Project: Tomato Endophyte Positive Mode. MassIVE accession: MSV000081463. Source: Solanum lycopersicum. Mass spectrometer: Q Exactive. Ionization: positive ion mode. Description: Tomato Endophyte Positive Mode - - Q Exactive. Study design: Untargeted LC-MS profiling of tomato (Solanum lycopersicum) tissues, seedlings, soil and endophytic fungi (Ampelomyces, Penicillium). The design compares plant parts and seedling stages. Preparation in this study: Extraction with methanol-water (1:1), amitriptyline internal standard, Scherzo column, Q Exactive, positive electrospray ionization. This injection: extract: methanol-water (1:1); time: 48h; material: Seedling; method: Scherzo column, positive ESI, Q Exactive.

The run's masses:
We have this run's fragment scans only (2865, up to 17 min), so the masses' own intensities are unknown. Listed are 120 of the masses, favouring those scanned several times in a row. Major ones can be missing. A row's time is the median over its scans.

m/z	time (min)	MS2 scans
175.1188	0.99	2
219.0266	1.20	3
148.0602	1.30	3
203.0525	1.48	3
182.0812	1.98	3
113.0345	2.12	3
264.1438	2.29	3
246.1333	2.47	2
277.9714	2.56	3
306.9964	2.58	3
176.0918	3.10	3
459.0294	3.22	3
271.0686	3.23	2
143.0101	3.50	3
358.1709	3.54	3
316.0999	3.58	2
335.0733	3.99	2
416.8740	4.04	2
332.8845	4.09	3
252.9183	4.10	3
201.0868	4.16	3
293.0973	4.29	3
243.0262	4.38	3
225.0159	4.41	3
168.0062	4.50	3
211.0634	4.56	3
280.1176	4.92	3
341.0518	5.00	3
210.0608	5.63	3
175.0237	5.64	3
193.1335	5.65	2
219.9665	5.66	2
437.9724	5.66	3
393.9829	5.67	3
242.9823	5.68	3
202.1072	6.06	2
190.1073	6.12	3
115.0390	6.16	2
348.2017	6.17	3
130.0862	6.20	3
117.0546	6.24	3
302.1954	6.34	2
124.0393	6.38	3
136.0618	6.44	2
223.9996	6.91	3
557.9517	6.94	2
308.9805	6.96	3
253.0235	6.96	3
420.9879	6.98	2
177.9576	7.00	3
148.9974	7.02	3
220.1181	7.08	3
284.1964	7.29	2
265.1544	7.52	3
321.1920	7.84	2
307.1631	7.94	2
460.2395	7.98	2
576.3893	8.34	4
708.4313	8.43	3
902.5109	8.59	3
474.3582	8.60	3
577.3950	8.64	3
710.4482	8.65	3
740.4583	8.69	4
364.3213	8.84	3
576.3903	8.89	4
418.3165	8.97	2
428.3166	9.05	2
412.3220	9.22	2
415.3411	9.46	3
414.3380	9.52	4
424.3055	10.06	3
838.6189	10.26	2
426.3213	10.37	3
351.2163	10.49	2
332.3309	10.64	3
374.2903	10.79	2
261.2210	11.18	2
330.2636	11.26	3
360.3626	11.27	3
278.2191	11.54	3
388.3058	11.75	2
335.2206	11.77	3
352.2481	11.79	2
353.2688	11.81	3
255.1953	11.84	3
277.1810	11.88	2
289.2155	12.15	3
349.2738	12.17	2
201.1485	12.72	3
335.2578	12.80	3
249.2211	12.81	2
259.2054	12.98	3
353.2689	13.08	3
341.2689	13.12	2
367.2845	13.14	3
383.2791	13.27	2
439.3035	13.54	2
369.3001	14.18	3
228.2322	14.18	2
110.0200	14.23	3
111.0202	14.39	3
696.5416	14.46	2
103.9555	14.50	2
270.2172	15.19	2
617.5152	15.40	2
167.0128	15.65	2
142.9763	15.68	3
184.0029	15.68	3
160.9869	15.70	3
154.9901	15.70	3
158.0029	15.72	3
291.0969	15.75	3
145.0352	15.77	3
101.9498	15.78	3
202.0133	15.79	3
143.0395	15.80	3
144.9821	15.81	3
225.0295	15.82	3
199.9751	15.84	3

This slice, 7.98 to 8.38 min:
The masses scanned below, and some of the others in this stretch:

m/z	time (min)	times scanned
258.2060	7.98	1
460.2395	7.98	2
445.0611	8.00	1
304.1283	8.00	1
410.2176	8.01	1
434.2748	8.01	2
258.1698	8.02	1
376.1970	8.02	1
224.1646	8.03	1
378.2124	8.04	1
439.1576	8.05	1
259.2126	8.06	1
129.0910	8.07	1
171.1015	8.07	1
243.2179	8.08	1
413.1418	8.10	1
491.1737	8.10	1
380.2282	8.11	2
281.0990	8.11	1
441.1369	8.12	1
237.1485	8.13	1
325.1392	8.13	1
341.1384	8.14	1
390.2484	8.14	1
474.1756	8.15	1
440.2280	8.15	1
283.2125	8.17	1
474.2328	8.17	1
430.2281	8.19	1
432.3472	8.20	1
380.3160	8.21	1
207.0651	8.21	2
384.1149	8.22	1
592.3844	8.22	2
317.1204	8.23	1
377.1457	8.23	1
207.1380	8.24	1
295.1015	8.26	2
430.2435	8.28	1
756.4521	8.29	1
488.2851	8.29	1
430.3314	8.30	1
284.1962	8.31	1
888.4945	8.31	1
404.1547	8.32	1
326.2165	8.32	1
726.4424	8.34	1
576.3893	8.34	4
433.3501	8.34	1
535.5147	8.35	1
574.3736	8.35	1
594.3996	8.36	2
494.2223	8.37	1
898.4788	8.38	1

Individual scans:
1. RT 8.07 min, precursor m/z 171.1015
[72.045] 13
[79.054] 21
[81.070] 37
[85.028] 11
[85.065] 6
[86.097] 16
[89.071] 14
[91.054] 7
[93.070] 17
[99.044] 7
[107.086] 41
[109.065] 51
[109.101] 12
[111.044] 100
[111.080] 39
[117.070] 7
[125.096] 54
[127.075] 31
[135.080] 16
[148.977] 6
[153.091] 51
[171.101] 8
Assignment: Precursor ion composition C9H15O3+; no structure assigned.
Peak assignments:
- 79.054 C6H7+ (loss of C3H8O3)
- 81.070 C6H9+ (loss of C3H6O3)
- 85.028 C4H5O2+ (loss of C5H10O)
- 85.065 C5H9O+ (loss of C4H6O2)
- 91.054 C7H7+
- 93.070 C7H9+ (loss of C2H6O3)
- 99.044 C5H7O2+ (loss of C4H8O)
- 107.086 C8H11+ (loss of CH2O2 + H2O)
- 109.065 C7H9O+ (loss of C2H6O2)
- 109.101 C8H13+ (loss of CH2O3)
- 111.044 C6H7O2+ (loss of C3H8O)
- 111.080 C7H11O+ (loss of C2H4O2)
- 117.070 C9H9+ (loss of 3 H2O)
- 125.096 C8H13O+ (loss of CH2O2)
- 127.075 C7H11O2+ (loss of C2H4O)
- 135.080 C9H11O+ (loss of 2 H2O)
- 153.091 C9H13O2+ (loss of H2O)
- 171.101 C9H15O3+ (precursor)

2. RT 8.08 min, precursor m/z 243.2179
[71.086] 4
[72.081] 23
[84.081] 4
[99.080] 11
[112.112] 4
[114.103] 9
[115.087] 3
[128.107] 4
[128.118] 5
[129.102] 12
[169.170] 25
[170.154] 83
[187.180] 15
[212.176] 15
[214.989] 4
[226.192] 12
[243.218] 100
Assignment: Ion C12H27N4O+, likely [M+H]+ of C12H26N4O; structure open.
Peak assignments:
- 71.086 C5H11+ (loss of C7H16N4O)
- 72.081 C4H10N+ (loss of C8H17N3O)
- 84.081 C5H10N+ (loss of C7H17N3O)
- 99.080 C6H11O+ (loss of C6H16N4)
- 112.112 C7H14N+ (loss of C5H13N3O)
- 114.103 C5H12N3+ (loss of C7H15NO)
- 128.107 C7H14NO+ (loss of C5H13N3)
- 128.118 C6H14N3+ (loss of C6H13NO)
- 129.102 C6H13N2O+ (loss of C6H14N2)
- 169.170 C10H21N2+ (loss of C2H6N2O)
- 170.154 C10H20NO+ (loss of C2H7N3)
- 187.180 C10H23N2O+ (loss of C2H4N2)
- 212.176 C11H22N3O+ (loss of CH5N)
- 226.192 C12H24N3O+ (loss of NH3)
- 243.218 C12H27N4O+ (precursor)

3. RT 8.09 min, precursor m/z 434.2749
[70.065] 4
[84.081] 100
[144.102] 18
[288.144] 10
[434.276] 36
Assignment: Precursor ion composition C21H40NO8+; no structure assigned.
Peak assignments:
- 70.065 C4H8N+
- 84.081 C5H10N+
- 144.102 C7H14NO2+
- 288.144 C13H22NO6+ (loss of C8H18O2)
- 434.276 C21H40NO8+ (precursor)

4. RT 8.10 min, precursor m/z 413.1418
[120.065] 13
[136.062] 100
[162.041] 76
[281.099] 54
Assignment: [M+H]+, C15H20N6O8, CC(O)C(NC(=O)Nc1ncnc2c1ncn2C1OC(CO)C(O)C1O)C(=O)O, N6-Threonylcarbamoyladenosine [level 2].
Peak assignments:
- 120.065 C4H10NO3+ (piece *NC(C(=O)O)C(C)O)
- 136.062 C5H6N5+ protonated adenine
- 162.041 C6H4N5O+
- 281.099 C10H13N6O4+ (piece *n1cnc2c(NC(=O)NC(C(=O)O)C(C)O)ncnc21)

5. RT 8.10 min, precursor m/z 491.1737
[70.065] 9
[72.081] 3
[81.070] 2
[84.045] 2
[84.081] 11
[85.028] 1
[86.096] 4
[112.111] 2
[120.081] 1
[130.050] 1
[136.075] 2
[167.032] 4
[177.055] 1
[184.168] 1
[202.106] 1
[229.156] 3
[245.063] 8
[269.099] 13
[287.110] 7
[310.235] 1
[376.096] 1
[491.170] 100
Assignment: Low-mass fragments fit 130.050 C5H8NO3+, 120.081 C8H10N+, 112.111 C7H14N+, 86.096 C5H12N+, 85.028 C4H5O2+, 84.081 C5H10N+, 84.045 C4H6NO+, 81.070 C6H9+, 72.081 C4H10N+, 70.065 C4H8N+. No confident formula. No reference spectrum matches.

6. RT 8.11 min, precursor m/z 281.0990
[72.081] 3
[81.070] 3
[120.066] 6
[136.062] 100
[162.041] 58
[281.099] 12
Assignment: [M+H]+ of C10H12N6O4; best candidate, uncertain: 3-hydroxy-2-(7H-purin-6-ylcarbamoylamino)butanoic acid, CC(O)C(NC(=O)Nc1ncnc2nc[nH]c12)C(=O)O.
Peak assignments:
- 120.066 C4H10NO3+ (loss of C6H3N5O)
- 136.062 C5H6N5+ (loss of C5H7NO4)
- 162.041 C6H4N5O+ (loss of C4H9NO3)
- 281.099 C10H13N6O4+ (precursor)
Structure candidates for C10H12N6O4 [M+H]+, most likely first:
- 3-hydroxy-2-(7H-purin-6-ylcarbamoylamino)butanoic acid, CC(O)C(NC(=O)Nc1ncnc2nc[nH]c12)C(=O)O 0.65
- none of these 0.35

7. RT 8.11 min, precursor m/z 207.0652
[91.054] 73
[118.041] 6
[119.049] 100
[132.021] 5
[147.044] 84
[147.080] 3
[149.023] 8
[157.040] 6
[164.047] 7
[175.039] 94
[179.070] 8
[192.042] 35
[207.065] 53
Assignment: [M+H-H2O]+, C11H12O5, COc1cc(C=CC(=O)O)cc(OC)c1O, Sinapic acid [level 2] No standard was run, so an isomer is possible.
Peak assignments:
- 91.054 C7H7+ benzyl/tropylium
- 119.049 C8H7O+ (loss of C3H4O3)
- 147.044 C9H7O2+ coumaroyl acylium
- 149.023 C8H5O3+ (loss of C3H6O)
- 175.039 C10H7O3+ (loss of CH4O)
- 179.070 C10H11O3+ (loss of CO)
- 192.042 C10H8O4+•
- 207.065 C11H11O4+ (precursor)

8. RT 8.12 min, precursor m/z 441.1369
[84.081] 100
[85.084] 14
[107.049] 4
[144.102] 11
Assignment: Low-mass fragments fit 144.102 C7H14NO2+, 84.081 C5H10N+. No confident formula. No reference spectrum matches.

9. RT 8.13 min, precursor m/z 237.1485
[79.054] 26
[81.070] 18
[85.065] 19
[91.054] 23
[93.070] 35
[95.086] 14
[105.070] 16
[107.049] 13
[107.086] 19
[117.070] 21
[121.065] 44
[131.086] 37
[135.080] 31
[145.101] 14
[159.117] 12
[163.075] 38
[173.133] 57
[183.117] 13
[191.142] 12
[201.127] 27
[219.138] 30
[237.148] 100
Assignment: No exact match. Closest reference: 8-[3-oxo-2-[(E)-pent-2-enyl]cyclopenten-1-yl]octanoic acid, CCC=CCC1=C(CCCCCCCC(=O)O)CCC1=O ([M+H]+ 293.2111), shifted by -56.0626 (-C4H8). That gives C14H20O3 ([M+H]+). The scaffold is a hypothesis.
Peak assignments:
- 79.054 C6H7+ (loss of C8H14O3)
- 81.070 C6H9+ (loss of C8H12O3)
- 91.054 C7H7+ (loss of C7H14O3)
- 93.070 C7H9+ (loss of C7H12O3)
- 95.086 C7H11+ (loss of C7H10O3)
- 105.070 C8H9+ (loss of C6H12O3)
- 107.049 C7H7O+ (loss of C7H14O2)
- 107.086 C8H11+ (loss of C6H10O3)
- 117.070 C9H9+ (loss of C5H12O3)
- 121.065 C8H9O+ (loss of C6H12O2)
- 131.086 C10H11+ (loss of C4H10O3)
- 135.080 C9H11O+ (loss of C5H10O2)
- 145.101 C11H13+ (loss of C3H8O3)
- 159.117 C12H15+ (loss of C2H6O3)
- 163.075 C10H11O2+ (loss of C4H10O)
- 173.133 C13H17+ (loss of CH2O2 + H2O)
- 183.117 C14H15+ (loss of 3 H2O)
- 191.142 C13H19O+ (loss of CH2O2)
- 201.127 C14H17O+ (loss of 2 H2O)
- 219.138 C14H19O2+ (loss of H2O)
- 237.148 C14H21O3+ (precursor)

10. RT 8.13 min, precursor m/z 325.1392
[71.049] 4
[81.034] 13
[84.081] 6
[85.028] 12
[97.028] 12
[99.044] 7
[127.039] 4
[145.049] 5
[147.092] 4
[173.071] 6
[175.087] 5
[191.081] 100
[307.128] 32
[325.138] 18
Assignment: Likely Quinoxalinedione + 2Methyl +, Cc1cc2[nH]c(=O)c(=O)n(CC(O)C(O)C(O)CO)c2cc1C (C15H20N2O6, [M+H]+). Class: Diazanaphthalenes.
Peak assignments:
- 71.049 C4H7O+
- 81.034 C5H5O+
- 84.081 C5H10N+
- 85.028 C4H5O2+
- 97.028 C5H5O2+
- 99.044 C5H7O2+
- 145.049 C6H9O4+ (loss of C9H12N2O2)
- 173.071 C10H9N2O+ (loss of C5H12O5)
- 175.087 C10H11N2O+ (loss of C5H10O5)
- 191.081 C10H11N2O2+ (piece *n1c(=O)c(=O)[nH]c2cc(C)c(C)cc21)
- 307.128 C15H19N2O5+ (loss of H2O)
- 325.138 C15H21N2O6+ (precursor)
Structure candidates for C15H20N2O6 [M+H]+, most likely first:
- Quinoxalinedione + 2Methyl +, Cc1cc2[nH]c(=O)c(=O)n(CC(O)C(O)C(O)CO)c2cc1C 0.78
- none of these 0.22

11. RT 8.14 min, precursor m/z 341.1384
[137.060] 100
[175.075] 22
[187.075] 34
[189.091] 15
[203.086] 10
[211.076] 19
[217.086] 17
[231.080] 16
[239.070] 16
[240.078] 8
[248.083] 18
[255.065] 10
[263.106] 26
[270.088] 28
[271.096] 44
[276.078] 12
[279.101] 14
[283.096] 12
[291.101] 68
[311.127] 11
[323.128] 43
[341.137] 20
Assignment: The ion is C20H21O5+.
Peak assignments:
- 137.060 C8H9O2+
- 175.075 C11H11O2+ (loss of C9H10O3)
- 187.075 C12H11O2+ (loss of C8H10O3)
- 189.091 C12H13O2+ (loss of C8H8O3)
- 203.086 C16H11+ (loss of C4H10O5)
- 211.076 C14H11O2+ (loss of C6H10O3)
- 217.086 C13H13O3+ (loss of C7H8O2)
- 231.080 C17H11O+
- 239.070 C15H11O3+ (loss of C5H10O2)
- 248.083 C17H12O2+•
- 255.065 C15H11O4+ (loss of C5H10O)
- 263.106 C18H15O2+ (loss of C2H6O3)
- 270.088 C16H14O4+•
- 271.096 C16H15O4+ (loss of C4H6O)
- 276.078 C18H12O3+•
- 279.101 C18H15O3+ (loss of C2H6O2)
- 283.096 C17H15O4+ (loss of C3H6O)
- 291.101 C19H15O3+
- 311.127 C19H19O4+ (loss of CH2O)
- 323.128 C20H19O4+ (loss of H2O)
- 341.137 C20H21O5+ (precursor)

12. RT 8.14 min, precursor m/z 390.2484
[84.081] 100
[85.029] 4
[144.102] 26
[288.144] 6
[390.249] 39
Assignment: Level 4: C19H36NO7+.
Peak assignments:
- 85.029 C4H5O2+
- 288.144 C13H22NO6+ (loss of C6H14O)
- 390.249 C19H36NO7+ (precursor)

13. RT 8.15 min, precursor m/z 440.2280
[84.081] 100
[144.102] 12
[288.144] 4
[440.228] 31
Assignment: Low-mass fragments fit 144.102 C7H14NO2+, 84.081 C5H10N+. Ranked ion formulas (unconfirmed): C22H34NO8+, score 0.87. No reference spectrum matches.

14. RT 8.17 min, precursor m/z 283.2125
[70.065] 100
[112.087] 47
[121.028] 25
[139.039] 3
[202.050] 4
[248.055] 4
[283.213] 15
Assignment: Low-mass fragments fit 112.087 C5H10N3+, 70.065 C4H8N+. Ranked ion formulas (unconfirmed): C14H27N4O2+, score 0.18. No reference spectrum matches.

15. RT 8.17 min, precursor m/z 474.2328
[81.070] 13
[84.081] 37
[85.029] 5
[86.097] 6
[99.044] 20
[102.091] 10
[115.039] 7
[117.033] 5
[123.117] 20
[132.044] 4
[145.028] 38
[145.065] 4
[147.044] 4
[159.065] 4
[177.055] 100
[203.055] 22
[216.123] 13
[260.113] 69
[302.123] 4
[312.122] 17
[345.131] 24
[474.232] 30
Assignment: Low-mass fragments fit 123.117 C9H15+, 115.039 C5H7O3+, 102.091 C5H12NO+, 99.044 C5H7O2+, 86.097 C5H12N+, 84.081 C5H10N+, 81.070 C6H9+. No confident formula. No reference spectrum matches.

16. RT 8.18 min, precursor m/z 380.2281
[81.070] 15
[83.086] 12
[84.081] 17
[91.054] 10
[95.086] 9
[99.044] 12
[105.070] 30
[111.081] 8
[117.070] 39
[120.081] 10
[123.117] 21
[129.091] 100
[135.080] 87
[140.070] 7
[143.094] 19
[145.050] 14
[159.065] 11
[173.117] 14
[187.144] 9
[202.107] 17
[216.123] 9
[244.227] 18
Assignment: Ranked ion formulas (unconfirmed): C17H34NO8+, score 0.78. Assuming C17H34NO8+: peaks explained: 244.227 C14H30NO2+, 216.123 C10H18NO4+, 202.107 C9H16NO4+, 173.117 C9H17O3+, 159.065 C7H11O4+, 145.050 C6H9O4+, 135.080 C9H11O+, 129.091 C7H13O2+, 123.117 C9H15+, 117.070 C9H9+, 111.081 C7H11O+, 105.070 C8H9+, 99.044 C5H7O2+, 95.086 C7H11+, 91.054 C7H7+, 83.086 C6H11+, 81.070 C6H9+. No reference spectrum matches.

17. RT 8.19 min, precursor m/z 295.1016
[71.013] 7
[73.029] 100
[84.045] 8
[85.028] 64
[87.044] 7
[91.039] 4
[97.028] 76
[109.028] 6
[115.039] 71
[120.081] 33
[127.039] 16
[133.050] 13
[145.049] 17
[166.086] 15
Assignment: Neutral losses: C6H10O5 to 133.050, C6H12O6 to 115.039. Ranked ion formulas (unconfirmed): C11H19O9+, score 0.71. The first would be C11H18O9 as [M+H]+. Assuming C11H19O9+: assigned product ions: 145.049 C6H9O4+, 133.050 C5H9O4+, 127.039 C6H7O3+, 115.039 C5H7O3+, 109.028 C6H5O2+, 97.028 C5H5O2+, 87.044 C4H7O2+, 85.028 C4H5O2+, 73.029 C3H5O2+, 71.013 C3H3O2+. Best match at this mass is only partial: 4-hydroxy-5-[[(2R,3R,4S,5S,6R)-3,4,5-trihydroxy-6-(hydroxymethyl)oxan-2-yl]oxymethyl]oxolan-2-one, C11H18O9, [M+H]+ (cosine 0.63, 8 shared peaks). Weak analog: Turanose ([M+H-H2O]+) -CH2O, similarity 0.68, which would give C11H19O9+.

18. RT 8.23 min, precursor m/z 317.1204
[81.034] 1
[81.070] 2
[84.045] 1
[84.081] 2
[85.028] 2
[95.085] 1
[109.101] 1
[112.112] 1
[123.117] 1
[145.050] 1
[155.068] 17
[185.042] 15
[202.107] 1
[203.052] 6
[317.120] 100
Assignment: Neutral losses: C6H10O5 to 155.068. Low-mass fragments fit 123.117 C9H15+, 109.101 C8H13+, 95.085 C7H11+, 85.028 C4H5O2+, 84.081 C5H10N+, 81.070 C6H9+. No confident formula. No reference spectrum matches.

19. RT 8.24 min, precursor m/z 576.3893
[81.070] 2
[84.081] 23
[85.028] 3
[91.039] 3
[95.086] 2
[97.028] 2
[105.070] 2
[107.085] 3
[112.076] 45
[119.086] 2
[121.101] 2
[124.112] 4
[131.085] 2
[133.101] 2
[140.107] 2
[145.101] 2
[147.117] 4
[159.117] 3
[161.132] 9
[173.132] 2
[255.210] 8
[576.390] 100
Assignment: Tentative composition C33H54NO7+.
Peak assignments:
- 81.070 C6H9+
- 84.081 C5H10N+
- 85.028 C4H5O2+
- 91.039 C3H7O3+
- 97.028 C5H5O2+
- 105.070 C8H9+
- 107.085 C8H11+
- 112.076 C6H10NO+
- 121.101 C9H13+
- 124.112 C8H14N+
- 131.085 C10H11+
- 140.107 C8H14NO+
- 145.101 C11H13+
- 147.117 C11H15+
- 159.117 C12H15+
- 161.132 C12H17+
- 173.132 C13H17+
- 255.210 C19H27+
- 576.390 C33H54NO7+ (precursor)

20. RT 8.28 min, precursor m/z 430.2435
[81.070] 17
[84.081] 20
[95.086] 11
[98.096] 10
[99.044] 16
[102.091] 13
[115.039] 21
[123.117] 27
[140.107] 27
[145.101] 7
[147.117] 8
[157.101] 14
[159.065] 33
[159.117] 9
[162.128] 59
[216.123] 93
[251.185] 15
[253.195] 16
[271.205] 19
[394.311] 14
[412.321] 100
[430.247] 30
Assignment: The ion is C21H36NO8+. This scan alone may not settle the call.
Peak assignments:
- 81.070 C6H9+
- 84.081 C5H10N+
- 95.086 C7H11+
- 98.096 C6H12N+
- 99.044 C5H7O2+
- 102.091 C5H12NO+
- 115.039 C5H7O3+
- 123.117 C9H15+
- 140.107 C8H14NO+
- 145.101 C11H13+
- 147.117 C11H15+
- 157.101 C12H13+
- 159.065 C7H11O4+
- 159.117 C12H15+
- 162.128 C11H16N+
- 216.123 C10H18NO4+
- 251.185 C12H27O5+ (loss of C9H9NO3)
- 253.195 C19H25+
- 271.205 C19H27O+
- 430.247 C21H36NO8+ (precursor)

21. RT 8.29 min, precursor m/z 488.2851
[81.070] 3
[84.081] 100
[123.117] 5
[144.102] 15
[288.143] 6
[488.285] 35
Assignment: Ranked ion formulas (unconfirmed): C24H42NO9+, score 0.86. Assuming C24H42NO9+: assigned ions: 288.143 C13H22NO6+, 123.117 C9H15+. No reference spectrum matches.

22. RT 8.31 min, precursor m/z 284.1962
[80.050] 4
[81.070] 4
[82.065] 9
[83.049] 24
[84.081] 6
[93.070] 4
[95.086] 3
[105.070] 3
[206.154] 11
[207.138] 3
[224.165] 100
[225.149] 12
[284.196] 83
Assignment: Low-mass fragments fit 84.081 C5H10N+, 83.049 C5H7O+, 82.065 C5H8N+. Ranked ion formulas (unconfirmed): C14H26N3O3+, score 0.47. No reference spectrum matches.

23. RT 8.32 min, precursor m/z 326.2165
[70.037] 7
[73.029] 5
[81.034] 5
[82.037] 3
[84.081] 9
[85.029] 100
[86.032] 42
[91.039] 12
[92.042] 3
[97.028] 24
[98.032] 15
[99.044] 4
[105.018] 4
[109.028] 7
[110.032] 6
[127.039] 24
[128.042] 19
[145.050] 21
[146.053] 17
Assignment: Low-mass fragments fit 109.028 C6H5O2+, 97.028 C5H5O2+, 91.039 C3H7O3+, 85.029 C4H5O2+, 84.081 C5H10N+. No confident formula. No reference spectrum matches.

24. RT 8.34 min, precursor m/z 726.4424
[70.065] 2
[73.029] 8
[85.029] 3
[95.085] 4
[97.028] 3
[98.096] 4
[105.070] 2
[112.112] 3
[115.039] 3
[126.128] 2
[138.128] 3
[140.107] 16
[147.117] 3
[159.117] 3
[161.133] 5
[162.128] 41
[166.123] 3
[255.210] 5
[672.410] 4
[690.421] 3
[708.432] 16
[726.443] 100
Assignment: Ion C38H64NO12+, likely [M+H]+ of C38H63NO12; structure open.
Peak assignments:
- 70.065 C4H8N+
- 73.029 C3H5O2+
- 85.029 C4H5O2+
- 95.085 C7H11+
- 97.028 C5H5O2+
- 98.096 C6H12N+
- 105.070 C8H9+
- 112.112 C7H14N+
- 115.039 C5H7O3+
- 126.128 C8H16N+
- 138.128 C9H16N+
- 140.107 C8H14NO+
- 147.117 C11H15+
- 159.117 C12H15+
- 161.133 C12H17+
- 162.128 C11H16N+
- 166.123 C10H16NO+
- 255.210 C19H27+
- 672.410 C38H58NO9+ (loss of 3 H2O)
- 690.421 C38H60NO10+ (loss of 2 H2O)
- 708.432 C38H62NO11+ (loss of H2O)
- 726.443 C38H64NO12+ (precursor)

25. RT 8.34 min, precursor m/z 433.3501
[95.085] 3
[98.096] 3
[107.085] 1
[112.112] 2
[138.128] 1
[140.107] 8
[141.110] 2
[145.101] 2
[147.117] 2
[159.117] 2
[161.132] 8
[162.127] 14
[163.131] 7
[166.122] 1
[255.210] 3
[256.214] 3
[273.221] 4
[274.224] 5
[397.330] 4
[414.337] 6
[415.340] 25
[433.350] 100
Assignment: The ion is C27H46NO3+. What was isolated is the M+1 isotope of that ion.

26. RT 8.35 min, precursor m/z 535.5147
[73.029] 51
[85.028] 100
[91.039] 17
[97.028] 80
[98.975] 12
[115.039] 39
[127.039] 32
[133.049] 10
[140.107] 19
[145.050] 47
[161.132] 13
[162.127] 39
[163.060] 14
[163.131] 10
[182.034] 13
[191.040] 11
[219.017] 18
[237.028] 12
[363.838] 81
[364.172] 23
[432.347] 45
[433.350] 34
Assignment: Low-mass fragments fit 162.127 C11H16N+, 161.132 C12H17+, 140.107 C8H14NO+, 127.039 C6H7O3+, 115.039 C5H7O3+, 97.028 C5H5O2+, 91.039 C3H7O3+, 85.028 C4H5O2+, 73.029 C3H5O2+. No confident formula. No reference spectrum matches.

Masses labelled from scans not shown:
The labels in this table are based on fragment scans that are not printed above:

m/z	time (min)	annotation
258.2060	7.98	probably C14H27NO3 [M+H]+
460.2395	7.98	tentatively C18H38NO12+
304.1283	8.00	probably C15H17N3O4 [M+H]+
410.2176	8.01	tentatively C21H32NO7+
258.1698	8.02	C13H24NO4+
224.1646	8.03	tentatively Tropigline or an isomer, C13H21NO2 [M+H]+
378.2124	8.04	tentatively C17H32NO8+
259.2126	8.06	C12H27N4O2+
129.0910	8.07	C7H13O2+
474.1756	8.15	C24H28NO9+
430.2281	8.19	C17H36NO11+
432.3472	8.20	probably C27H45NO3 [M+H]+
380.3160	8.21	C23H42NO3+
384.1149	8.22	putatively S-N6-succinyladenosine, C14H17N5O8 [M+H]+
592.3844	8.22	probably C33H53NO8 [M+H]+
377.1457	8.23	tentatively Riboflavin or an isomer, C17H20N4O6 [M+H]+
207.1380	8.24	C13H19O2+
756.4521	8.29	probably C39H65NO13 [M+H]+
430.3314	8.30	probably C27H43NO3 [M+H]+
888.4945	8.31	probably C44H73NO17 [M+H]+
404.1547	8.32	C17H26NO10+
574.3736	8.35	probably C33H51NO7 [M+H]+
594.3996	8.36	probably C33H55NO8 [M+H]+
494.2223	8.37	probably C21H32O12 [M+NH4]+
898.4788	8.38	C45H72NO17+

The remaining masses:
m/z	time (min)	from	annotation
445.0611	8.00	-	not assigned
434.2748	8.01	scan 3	C21H40NO8+
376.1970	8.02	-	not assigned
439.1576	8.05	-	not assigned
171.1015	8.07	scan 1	C9H15O3+
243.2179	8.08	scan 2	probably C12H26N4O [M+H]+
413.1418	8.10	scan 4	putatively N6-Threonylcarbamoyladenosine, C15H20N6O8 [M+H]+
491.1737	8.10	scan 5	not assigned
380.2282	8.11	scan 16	not assigned
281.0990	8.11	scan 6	tentatively 3-hydroxy-2-(7H-purin-6-ylcarbamoylamino)butanoic acid, C10H12N6O4 [M+H]+
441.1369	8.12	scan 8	not assigned
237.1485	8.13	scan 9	probably C14H20O3 [M+H]+
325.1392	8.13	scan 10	likely Quinoxalinedione + 2Methyl +, C15H20N2O6 [M+H]+
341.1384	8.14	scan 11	C20H21O5+
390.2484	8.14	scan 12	C19H36NO7+
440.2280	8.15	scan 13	not assigned
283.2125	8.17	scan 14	not assigned
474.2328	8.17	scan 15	not assigned
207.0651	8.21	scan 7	putatively Sinapic acid, C11H12O5 [M+H-H2O]+
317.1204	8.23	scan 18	not assigned
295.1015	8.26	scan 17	not assigned
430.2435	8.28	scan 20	probably C21H36NO8+
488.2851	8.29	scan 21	not assigned
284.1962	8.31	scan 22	not assigned
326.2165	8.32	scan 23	not assigned
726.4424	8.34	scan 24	probably C38H63NO12 [M+H]+
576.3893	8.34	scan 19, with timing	probably [M+H-H2O]+ of the molecule that gives 594.3996 (C33H55NO8)
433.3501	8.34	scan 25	perhaps an isotope peak of C27H46NO3+
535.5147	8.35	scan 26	not assigned

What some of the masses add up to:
- At 8.36 min, 2 masses probably come from one molecule, C33H55NO8: 594.3996 [M+H]+ and 576.3893 [M+H-H2O]+.